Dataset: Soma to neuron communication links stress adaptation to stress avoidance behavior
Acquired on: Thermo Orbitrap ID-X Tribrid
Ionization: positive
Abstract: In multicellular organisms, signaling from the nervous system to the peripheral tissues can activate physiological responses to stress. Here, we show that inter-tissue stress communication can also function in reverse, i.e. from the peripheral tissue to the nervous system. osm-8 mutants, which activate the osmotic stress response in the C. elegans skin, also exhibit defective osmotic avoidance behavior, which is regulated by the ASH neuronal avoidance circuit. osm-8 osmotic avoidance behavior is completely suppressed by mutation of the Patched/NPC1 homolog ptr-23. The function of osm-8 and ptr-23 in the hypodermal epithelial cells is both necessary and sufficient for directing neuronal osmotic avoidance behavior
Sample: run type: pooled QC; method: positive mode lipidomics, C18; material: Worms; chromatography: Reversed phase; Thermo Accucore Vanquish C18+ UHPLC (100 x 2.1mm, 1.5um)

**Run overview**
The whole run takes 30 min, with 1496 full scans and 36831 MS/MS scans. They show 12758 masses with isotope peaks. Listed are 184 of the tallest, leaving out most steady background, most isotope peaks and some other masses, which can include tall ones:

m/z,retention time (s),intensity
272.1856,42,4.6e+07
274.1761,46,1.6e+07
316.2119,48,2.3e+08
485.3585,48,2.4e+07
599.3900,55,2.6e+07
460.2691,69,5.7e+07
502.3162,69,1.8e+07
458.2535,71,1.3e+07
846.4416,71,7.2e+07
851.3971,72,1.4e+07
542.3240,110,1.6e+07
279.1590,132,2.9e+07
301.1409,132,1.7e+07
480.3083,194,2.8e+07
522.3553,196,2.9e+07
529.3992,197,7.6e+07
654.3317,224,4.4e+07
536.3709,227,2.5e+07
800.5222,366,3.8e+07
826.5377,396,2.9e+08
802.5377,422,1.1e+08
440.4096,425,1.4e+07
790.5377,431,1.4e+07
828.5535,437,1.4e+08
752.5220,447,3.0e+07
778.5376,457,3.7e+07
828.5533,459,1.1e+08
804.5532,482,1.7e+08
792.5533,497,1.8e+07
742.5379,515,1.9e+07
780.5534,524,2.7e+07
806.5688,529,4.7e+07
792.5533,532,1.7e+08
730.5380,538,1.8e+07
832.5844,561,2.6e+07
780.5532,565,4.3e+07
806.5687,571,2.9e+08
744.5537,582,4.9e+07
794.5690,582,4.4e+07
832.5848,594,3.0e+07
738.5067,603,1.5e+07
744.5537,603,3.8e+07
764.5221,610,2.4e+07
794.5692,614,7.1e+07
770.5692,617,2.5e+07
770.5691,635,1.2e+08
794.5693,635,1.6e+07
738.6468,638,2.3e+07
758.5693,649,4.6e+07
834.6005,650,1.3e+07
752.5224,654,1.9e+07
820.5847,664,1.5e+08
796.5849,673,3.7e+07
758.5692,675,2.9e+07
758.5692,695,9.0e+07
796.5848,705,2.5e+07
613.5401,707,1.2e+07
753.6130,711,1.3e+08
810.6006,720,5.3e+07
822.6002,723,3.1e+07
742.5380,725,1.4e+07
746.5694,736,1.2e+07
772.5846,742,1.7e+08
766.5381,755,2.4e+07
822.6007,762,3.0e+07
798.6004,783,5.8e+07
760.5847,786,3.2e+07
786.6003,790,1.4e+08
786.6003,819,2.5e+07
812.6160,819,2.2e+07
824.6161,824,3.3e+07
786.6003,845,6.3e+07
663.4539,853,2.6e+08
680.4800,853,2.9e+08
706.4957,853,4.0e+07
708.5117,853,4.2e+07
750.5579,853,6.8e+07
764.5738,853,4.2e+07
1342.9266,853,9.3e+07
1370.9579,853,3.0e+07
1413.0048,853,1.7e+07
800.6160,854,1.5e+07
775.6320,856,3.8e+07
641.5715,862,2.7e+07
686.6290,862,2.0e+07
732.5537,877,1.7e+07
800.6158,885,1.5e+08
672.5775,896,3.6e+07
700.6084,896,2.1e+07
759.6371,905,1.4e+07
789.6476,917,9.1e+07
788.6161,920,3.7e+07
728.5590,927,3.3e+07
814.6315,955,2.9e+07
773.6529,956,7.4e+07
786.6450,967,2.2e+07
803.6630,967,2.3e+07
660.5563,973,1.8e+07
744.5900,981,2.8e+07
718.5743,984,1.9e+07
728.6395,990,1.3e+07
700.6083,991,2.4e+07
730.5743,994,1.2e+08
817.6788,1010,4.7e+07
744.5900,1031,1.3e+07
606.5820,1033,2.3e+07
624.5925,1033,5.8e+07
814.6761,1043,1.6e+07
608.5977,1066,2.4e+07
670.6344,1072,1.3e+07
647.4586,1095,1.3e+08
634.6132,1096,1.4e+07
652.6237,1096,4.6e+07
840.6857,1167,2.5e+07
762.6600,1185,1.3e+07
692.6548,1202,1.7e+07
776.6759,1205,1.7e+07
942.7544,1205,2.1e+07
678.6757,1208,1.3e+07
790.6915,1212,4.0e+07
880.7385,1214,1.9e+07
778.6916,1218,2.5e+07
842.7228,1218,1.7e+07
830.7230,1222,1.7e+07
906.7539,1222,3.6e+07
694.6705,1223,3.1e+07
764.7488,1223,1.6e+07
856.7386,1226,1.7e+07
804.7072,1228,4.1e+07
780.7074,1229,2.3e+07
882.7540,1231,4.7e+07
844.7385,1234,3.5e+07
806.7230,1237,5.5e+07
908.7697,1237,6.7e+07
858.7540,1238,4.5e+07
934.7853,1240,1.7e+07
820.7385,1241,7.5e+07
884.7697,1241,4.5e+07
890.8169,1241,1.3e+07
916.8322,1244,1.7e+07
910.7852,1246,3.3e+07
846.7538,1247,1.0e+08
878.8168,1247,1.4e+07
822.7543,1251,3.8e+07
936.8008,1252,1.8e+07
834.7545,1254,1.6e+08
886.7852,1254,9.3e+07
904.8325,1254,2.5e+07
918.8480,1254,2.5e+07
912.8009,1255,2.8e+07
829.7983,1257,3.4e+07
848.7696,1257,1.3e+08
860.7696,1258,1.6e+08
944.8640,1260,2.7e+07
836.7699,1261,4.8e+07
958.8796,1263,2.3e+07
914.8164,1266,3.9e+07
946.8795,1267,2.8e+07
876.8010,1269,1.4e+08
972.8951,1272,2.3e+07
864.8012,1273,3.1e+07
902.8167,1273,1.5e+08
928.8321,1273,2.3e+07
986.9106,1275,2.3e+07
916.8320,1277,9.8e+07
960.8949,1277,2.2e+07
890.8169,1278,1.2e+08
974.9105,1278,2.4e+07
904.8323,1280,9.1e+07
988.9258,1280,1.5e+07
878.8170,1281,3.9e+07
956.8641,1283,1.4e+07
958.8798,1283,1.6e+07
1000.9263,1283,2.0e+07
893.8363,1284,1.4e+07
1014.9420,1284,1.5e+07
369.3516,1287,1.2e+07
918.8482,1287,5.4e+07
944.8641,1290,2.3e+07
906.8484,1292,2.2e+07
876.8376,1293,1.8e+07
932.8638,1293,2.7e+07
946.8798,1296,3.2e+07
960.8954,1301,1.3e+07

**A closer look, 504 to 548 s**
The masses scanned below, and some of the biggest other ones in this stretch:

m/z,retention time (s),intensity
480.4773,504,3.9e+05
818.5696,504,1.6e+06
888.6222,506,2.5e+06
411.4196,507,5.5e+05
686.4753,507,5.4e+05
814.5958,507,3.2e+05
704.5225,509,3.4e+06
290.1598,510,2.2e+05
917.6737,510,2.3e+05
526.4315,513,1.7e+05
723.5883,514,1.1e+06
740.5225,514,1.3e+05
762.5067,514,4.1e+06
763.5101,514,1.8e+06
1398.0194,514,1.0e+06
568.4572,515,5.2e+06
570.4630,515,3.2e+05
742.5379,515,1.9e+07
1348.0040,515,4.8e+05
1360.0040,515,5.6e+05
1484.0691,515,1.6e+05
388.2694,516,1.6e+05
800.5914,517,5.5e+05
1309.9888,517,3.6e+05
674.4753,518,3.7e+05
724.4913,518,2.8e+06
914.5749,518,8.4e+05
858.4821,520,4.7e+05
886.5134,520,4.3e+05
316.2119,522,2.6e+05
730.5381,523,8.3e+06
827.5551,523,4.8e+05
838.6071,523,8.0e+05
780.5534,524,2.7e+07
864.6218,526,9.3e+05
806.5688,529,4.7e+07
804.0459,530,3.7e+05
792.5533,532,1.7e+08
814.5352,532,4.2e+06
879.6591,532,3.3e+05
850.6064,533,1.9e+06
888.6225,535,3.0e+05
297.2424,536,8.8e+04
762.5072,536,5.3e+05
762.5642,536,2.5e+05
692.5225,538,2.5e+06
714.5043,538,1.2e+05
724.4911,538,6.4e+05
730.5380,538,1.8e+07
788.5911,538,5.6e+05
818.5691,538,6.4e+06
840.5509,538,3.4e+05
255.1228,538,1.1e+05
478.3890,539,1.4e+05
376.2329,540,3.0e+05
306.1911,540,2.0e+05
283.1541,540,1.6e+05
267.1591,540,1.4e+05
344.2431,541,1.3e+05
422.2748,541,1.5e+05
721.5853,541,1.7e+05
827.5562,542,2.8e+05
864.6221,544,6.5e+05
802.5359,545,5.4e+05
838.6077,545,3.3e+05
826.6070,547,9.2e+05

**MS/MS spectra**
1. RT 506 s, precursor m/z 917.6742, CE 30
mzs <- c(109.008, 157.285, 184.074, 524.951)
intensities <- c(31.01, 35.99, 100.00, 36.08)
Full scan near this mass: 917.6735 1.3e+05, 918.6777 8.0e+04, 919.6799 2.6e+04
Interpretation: Tentatively the lipid PE 48:8 (C53H90NO8P, [M+NH4]+).
Annotated peaks: 184.074 = C5H15NO4P+

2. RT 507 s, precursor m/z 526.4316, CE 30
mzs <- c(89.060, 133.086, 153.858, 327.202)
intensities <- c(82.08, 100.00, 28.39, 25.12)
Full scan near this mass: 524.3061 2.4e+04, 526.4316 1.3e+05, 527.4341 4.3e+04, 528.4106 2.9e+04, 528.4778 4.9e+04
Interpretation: Ion formula probably C27H60NO8+.
Annotated peaks: 327.202 = C14H31O8+

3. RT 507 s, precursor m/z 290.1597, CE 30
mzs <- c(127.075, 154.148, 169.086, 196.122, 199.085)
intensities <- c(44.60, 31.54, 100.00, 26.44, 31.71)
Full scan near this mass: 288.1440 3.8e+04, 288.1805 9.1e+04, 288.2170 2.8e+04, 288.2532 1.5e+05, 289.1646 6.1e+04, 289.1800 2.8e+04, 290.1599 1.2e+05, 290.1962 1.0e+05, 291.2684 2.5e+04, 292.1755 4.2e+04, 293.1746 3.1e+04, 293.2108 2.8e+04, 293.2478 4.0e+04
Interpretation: Likely formula C13H20O6 ([M+NH4]+, ion C13H24NO6+). This scan alone may not settle the call.
Annotated peaks: 169.086 = C9H13O3+; 127.075 = C7H11O2+

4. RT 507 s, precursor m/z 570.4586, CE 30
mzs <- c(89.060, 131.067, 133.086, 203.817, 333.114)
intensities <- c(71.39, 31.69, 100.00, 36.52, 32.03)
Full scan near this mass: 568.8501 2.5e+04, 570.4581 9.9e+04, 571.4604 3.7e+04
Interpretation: Likely formula C29H60O9 ([M+NH4]+, ion C29H64NO9+). Class: Organooxygen compounds. This scan alone may not settle the call.
Candidates for C29H60O9 [M+NH4]+, with the chance of each: 0.29 CCCCCCCCCCCCCOCCOCCOCCOCCOCCOCCOCCOCCO; 0.04 CC(C)CCCCCCCCCCOCCOCCOCCOCCOCCOCCOCCOCCO; 0.03 CCCCCCCCCCCCOCC(C)OCCOCCOCCOCCOCCOCCOCCO; 0.64 not listed
Annotated peaks: 133.086 = C6H13O3+; 89.060 = C4H9O2+

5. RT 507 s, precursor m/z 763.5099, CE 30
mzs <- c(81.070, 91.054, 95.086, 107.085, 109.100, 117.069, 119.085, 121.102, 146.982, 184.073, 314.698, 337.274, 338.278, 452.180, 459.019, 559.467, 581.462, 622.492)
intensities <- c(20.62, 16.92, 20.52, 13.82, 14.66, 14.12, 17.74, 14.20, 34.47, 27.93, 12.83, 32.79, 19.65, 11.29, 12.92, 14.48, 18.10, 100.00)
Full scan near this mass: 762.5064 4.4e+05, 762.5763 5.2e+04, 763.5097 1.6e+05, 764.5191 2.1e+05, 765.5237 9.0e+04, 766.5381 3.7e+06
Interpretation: Ion formula probably C43H73NO8P+. What was isolated is the M+1 isotope of that ion.

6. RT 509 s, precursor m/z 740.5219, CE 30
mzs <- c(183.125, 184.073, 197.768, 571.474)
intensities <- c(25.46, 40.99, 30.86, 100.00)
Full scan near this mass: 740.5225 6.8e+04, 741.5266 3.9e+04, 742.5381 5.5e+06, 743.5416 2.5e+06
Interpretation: Ion formula probably C41H75NO8P+. Class: Glycerophospholipids.
Annotated peaks: 571.474 = C40H61NO+•; 184.073 = C5H15NO4P+

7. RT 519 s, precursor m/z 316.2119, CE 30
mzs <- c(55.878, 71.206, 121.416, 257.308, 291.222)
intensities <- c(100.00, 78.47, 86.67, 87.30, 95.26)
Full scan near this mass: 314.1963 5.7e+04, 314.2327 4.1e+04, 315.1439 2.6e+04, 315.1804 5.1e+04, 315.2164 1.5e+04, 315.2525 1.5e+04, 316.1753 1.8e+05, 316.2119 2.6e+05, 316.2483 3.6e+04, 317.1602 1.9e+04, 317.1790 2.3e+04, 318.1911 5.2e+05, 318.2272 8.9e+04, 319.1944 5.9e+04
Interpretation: Ion formula probably C16H30NO5+. This scan alone may not settle the call. Some main peaks are unassigned, so the spectrum may be mixed.

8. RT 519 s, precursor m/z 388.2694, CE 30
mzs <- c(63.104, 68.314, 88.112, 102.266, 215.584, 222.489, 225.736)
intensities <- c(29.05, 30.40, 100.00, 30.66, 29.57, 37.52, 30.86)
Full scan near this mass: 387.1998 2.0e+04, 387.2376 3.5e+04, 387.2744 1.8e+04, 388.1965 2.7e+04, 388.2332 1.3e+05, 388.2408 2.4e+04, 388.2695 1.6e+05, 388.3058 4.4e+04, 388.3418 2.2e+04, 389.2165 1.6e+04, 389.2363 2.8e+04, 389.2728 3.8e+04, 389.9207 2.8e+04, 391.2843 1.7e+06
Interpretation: Ion formula probably C20H38NO6+. This scan alone may not settle the call. Some main peaks are unassigned, so the spectrum may be mixed. The spectrum may be mixed.

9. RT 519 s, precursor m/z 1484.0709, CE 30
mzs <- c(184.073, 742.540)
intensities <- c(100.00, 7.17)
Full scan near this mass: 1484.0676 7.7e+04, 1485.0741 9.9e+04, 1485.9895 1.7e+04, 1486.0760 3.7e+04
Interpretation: Ion formula probably C82H153N2O16P2+.
Annotated peaks: 184.073 = C5H15NO4P+

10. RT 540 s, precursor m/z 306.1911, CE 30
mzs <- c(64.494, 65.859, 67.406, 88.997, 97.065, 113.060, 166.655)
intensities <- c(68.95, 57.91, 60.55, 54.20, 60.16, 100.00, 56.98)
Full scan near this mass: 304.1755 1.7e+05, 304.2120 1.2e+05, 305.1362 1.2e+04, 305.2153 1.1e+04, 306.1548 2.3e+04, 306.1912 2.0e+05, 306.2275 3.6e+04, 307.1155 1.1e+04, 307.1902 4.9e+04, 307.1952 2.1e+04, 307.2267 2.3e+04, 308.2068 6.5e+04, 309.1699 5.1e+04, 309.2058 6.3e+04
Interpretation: Ion formula probably C14H28NO6+. Some main peaks are unassigned, so the spectrum may be mixed.

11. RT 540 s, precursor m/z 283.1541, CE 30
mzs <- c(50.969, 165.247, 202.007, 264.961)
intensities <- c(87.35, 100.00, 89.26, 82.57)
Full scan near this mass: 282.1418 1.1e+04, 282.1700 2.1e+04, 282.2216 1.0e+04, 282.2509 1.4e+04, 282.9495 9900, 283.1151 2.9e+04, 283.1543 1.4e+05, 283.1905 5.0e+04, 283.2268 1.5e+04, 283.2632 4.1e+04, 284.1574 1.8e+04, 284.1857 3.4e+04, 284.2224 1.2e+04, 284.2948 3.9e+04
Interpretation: Ion formula probably C15H23O5+. This ion alone may not settle the call. Some main peaks are unassigned, so the spectrum may be mixed. The spectrum may be mixed.

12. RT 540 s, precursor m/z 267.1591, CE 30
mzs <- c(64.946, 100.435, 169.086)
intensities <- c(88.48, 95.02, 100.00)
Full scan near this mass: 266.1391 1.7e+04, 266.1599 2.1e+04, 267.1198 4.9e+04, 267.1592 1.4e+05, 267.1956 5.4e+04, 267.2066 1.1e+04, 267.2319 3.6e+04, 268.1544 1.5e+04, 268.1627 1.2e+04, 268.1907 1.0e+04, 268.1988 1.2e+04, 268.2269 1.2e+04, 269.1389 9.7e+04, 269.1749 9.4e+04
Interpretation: Ion formula C15H23O4+; adduct and structure open. This scan alone may not settle the call. Some main peaks are unassigned, so the spectrum may be mixed. The spectrum may be mixed.

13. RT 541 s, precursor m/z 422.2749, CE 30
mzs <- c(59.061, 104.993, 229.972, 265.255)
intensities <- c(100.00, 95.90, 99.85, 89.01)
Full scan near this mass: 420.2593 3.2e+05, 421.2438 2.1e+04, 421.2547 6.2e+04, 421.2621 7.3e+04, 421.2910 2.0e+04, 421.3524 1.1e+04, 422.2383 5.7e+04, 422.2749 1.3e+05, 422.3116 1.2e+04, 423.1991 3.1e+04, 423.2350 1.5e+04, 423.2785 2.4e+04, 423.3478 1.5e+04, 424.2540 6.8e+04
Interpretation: Ion formula probably C20H40NO8+. This ion alone may not settle the call. Some main peaks are unassigned, so the spectrum may be mixed.

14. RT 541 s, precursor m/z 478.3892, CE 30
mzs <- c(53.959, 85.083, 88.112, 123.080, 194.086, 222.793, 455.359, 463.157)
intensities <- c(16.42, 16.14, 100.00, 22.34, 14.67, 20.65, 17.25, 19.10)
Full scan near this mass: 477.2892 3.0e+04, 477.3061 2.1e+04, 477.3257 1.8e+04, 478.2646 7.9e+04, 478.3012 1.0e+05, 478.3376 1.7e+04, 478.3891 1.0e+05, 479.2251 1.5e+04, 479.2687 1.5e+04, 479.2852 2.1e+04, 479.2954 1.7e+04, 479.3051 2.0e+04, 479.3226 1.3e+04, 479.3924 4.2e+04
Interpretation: Ion formula probably C29H52NO4+. The spectrum may be mixed.
Annotated peaks: 123.080 = C8H11O+; 88.112 = C5H14N+

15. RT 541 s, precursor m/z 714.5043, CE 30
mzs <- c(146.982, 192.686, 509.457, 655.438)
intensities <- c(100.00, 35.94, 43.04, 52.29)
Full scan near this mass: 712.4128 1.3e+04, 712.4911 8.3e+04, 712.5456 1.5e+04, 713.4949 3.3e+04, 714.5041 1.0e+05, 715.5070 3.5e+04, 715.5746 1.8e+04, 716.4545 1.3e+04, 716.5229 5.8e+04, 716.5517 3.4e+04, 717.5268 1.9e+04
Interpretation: Likely the lipid PC 29:0 (C37H74NO8P, [M+Na]+).
Annotated peaks: 509.457 = C32H61O4+; 146.982 = C2H5NaO4P+

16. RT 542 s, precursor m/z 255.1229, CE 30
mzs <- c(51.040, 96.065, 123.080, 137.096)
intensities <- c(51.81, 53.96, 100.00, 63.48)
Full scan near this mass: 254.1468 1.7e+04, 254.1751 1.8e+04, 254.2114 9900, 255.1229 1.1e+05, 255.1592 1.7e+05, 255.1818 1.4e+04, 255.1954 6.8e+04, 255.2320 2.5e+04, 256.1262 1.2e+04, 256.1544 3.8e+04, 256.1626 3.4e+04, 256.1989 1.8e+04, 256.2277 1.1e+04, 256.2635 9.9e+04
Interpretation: Ion formula probably C13H19O5+. This ion alone may not settle the call. The spectrum may be mixed.
Annotated peaks: 137.096 = C9H13O+; 123.080 = C8H11O+

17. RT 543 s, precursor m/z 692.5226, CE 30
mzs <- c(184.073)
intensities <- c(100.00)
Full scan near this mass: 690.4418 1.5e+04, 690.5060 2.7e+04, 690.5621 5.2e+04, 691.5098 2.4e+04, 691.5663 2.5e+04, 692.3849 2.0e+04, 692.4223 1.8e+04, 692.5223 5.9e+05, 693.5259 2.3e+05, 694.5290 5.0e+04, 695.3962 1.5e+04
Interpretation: Elutes with scan 15, and the two masses fit one molecule, C37H74NO8P, as [M+Na]+ there and [M+H]+ here. Lipid: PC 29:0 (C37H74NO8P, [M+H]+).
Annotated peaks: 184.073 = C5H15NO4P+

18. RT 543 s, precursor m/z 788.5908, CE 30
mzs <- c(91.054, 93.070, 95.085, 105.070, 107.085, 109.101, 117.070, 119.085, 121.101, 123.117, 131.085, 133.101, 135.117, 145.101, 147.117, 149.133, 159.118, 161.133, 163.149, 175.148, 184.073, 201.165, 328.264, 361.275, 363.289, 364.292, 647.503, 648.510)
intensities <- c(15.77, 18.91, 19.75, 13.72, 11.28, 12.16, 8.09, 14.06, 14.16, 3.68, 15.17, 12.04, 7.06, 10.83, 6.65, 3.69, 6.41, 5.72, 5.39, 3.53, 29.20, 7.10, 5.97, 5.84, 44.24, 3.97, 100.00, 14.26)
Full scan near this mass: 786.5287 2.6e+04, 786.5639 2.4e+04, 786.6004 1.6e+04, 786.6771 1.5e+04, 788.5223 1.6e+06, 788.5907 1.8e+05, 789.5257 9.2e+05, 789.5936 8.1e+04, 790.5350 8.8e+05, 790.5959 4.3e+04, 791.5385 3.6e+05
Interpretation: Ion formula probably C42H83N3O8P+. This ion alone may not settle the call. The spectrum may be mixed.
Annotated peaks: 648.510 = C39H71NO4P+; 647.503 = C39H70NO4P+•; 363.289 = C23H39O3+; 328.264 = C22H34NO+; 184.073 = C5H15NO4P+; 163.149 = C12H19+; 161.133 = C12H17+; 147.117 = C11H15+; 145.101 = C11H13+; 135.117 = C10H15+; 133.101 = C10H13+; 131.085 = C10H11+; 121.101 = C9H13+; 119.085 = C9H11+; 117.070 = C9H9+; 109.101 = C8H13+; 107.085 = C8H11+; 105.070 = C8H9+; 95.085 = C7H11+; 93.070 = C7H9+; 91.054 = C7H7+

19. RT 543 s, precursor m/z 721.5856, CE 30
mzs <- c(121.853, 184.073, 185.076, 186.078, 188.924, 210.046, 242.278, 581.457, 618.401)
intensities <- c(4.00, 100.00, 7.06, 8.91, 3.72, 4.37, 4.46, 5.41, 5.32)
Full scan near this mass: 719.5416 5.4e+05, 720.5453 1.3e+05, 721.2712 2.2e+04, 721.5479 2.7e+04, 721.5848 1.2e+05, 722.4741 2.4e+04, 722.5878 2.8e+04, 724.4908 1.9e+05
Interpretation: Likely formula C39H81N2O7P ([M+H]+, ion C39H82N2O7P+).
Annotated peaks: 184.073 = C5H15NO4P+

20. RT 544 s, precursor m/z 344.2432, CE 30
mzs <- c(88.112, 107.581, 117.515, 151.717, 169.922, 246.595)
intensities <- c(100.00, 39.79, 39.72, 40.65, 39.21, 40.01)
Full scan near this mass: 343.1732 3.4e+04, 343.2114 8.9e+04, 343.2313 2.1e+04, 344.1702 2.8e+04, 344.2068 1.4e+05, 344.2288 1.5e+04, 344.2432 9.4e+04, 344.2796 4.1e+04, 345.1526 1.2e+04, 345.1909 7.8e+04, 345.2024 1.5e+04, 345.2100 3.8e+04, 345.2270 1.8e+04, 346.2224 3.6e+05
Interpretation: Ion formula probably C18H34NO5+. This scan alone may not settle the call. Some main peaks are unassigned, so the spectrum may be mixed. The spectrum may be mixed.

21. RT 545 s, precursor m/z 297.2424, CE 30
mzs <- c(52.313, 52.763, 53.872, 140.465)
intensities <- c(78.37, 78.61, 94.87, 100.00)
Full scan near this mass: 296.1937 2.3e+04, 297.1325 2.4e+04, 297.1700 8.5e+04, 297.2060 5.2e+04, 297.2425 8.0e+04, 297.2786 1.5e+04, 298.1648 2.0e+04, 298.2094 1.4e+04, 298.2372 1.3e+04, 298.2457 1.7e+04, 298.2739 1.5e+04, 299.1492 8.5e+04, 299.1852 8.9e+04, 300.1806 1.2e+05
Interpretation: Ion formula probably C18H33O3+. This scan alone may not settle the call. Some main peaks are unassigned, so the spectrum may be mixed. The spectrum may be mixed.

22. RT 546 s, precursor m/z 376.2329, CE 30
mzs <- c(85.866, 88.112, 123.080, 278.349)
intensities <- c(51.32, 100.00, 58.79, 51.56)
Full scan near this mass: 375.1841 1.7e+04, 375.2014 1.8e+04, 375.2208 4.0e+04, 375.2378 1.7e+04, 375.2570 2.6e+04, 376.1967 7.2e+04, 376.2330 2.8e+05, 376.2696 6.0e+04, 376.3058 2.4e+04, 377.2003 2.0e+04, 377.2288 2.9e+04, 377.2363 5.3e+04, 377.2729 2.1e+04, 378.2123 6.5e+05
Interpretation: Ion formula probably C18H34NO7+. This scan alone may not settle the call.
Annotated peaks: 123.080 = C8H11O+; 88.112 = C5H14N+

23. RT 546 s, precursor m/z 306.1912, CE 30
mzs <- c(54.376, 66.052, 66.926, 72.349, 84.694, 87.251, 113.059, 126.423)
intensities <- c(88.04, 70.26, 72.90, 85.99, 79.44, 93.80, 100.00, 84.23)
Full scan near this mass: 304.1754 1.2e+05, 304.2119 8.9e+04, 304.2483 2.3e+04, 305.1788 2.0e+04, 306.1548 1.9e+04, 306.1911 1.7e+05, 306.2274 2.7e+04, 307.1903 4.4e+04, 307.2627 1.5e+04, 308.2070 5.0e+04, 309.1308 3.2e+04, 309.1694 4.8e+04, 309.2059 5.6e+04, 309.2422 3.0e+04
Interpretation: Ion formula probably C14H28NO6+. This scan alone may not settle the call. Some main peaks are unassigned, so the spectrum may be mixed.

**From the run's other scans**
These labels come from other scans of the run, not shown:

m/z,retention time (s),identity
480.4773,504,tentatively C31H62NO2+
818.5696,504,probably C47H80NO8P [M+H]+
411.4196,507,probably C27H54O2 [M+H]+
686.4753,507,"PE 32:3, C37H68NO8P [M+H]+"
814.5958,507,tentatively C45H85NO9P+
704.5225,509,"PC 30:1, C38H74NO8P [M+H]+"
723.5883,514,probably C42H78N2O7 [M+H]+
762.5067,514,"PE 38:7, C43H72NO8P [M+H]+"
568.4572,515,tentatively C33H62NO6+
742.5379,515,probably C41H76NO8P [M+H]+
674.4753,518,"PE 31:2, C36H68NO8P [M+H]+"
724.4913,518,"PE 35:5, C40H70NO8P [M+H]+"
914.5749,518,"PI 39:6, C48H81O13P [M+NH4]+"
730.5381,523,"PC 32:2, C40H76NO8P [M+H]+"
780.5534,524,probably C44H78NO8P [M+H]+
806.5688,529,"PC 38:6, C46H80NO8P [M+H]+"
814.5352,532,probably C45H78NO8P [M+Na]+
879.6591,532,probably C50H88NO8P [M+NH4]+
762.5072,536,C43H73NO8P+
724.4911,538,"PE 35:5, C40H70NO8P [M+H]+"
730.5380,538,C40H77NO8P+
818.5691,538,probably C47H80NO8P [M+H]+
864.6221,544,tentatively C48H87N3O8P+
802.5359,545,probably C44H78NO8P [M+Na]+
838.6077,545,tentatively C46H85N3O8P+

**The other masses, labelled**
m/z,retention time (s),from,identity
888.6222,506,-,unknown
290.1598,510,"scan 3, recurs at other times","probably C13H20O6 [M+NH4]+ (perhaps background, or a peak's tail)"
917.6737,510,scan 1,"tentatively PE 48:8, C53H90NO8P [M+NH4]+"
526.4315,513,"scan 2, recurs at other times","tentatively C27H60NO8+ (perhaps background, or a peak's tail)"
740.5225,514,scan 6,tentatively C41H75NO8P+
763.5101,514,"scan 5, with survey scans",probably an isotope peak of 762.5067
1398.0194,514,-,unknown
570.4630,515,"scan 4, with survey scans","probably an isotope peak of 568.4572, and not the ion that its scan alone suggests"
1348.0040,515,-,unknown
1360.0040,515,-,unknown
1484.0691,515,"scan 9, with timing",probably [2M+H]+ of the molecule that gives 742.5379 (C41H76NO8P)
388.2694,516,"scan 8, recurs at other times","tentatively C20H38NO6+ (the spectrum may be mixed) (perhaps background, or a peak's tail)"
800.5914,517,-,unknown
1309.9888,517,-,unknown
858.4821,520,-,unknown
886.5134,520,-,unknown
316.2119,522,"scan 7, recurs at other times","tentatively C16H30NO5+ (the spectrum may be mixed) (perhaps background, or a peak's tail)"
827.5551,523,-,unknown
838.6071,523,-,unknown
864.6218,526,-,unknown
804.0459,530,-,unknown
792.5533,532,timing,probably [M+H]+ of the molecule that gives 814.5352 (C45H78NO8P)
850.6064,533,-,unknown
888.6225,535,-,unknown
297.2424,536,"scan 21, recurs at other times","tentatively C18H33O3+ (the spectrum may be mixed) (perhaps background, or a peak's tail)"
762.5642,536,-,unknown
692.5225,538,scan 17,"PC 29:0, C37H74NO8P [M+H]+"
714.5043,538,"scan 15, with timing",probably [M+Na]+ of the molecule that gives 692.5225 (PC 29:0)
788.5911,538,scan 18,tentatively C42H83N3O8P+ (the spectrum may be mixed)
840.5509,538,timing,probably [M+Na]+ of the molecule that gives 818.5691 (C47H80NO8P)
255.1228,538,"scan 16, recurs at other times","tentatively C13H19O5+ (the spectrum may be mixed) (perhaps background, or a peak's tail)"
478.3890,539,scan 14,tentatively C29H52NO4+ (the spectrum may be mixed)
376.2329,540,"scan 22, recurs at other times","tentatively C18H34NO7+ (perhaps background, or a peak's tail)"
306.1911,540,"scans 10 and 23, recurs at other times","tentatively C14H28NO6+ (the spectrum may be mixed) (perhaps background, or a peak's tail)"
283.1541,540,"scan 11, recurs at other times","tentatively C15H23O5+ (the spectrum may be mixed) (perhaps background, or a peak's tail)"
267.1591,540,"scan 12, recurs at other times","probably C15H23O4+ (the spectrum may be mixed) (perhaps background, or a peak's tail)"
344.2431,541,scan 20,tentatively C18H34NO5+ (the spectrum may be mixed)
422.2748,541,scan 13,tentatively C20H40NO8+ (the spectrum may be mixed)
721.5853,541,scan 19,probably C39H81N2O7P [M+H]+
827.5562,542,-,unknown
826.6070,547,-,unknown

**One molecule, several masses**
- At 515 s, 2 masses probably come from one molecule, C41H76NO8P: 742.5379 [M+H]+ and 1484.0691 [2M+H]+.
- At 532 s, 2 masses probably come from one molecule, C45H78NO8P: 814.5352 [M+Na]+ and 792.5533 [M+H]+.
- At 538 s, 2 masses probably come from one molecule, PC 29:0 (C37H74NO8P): 692.5225 [M+H]+ and 714.5043 [M+Na]+.
- At 538 s, 2 masses probably come from one molecule, C47H80NO8P: 818.5691 [M+H]+ and 840.5509 [M+Na]+.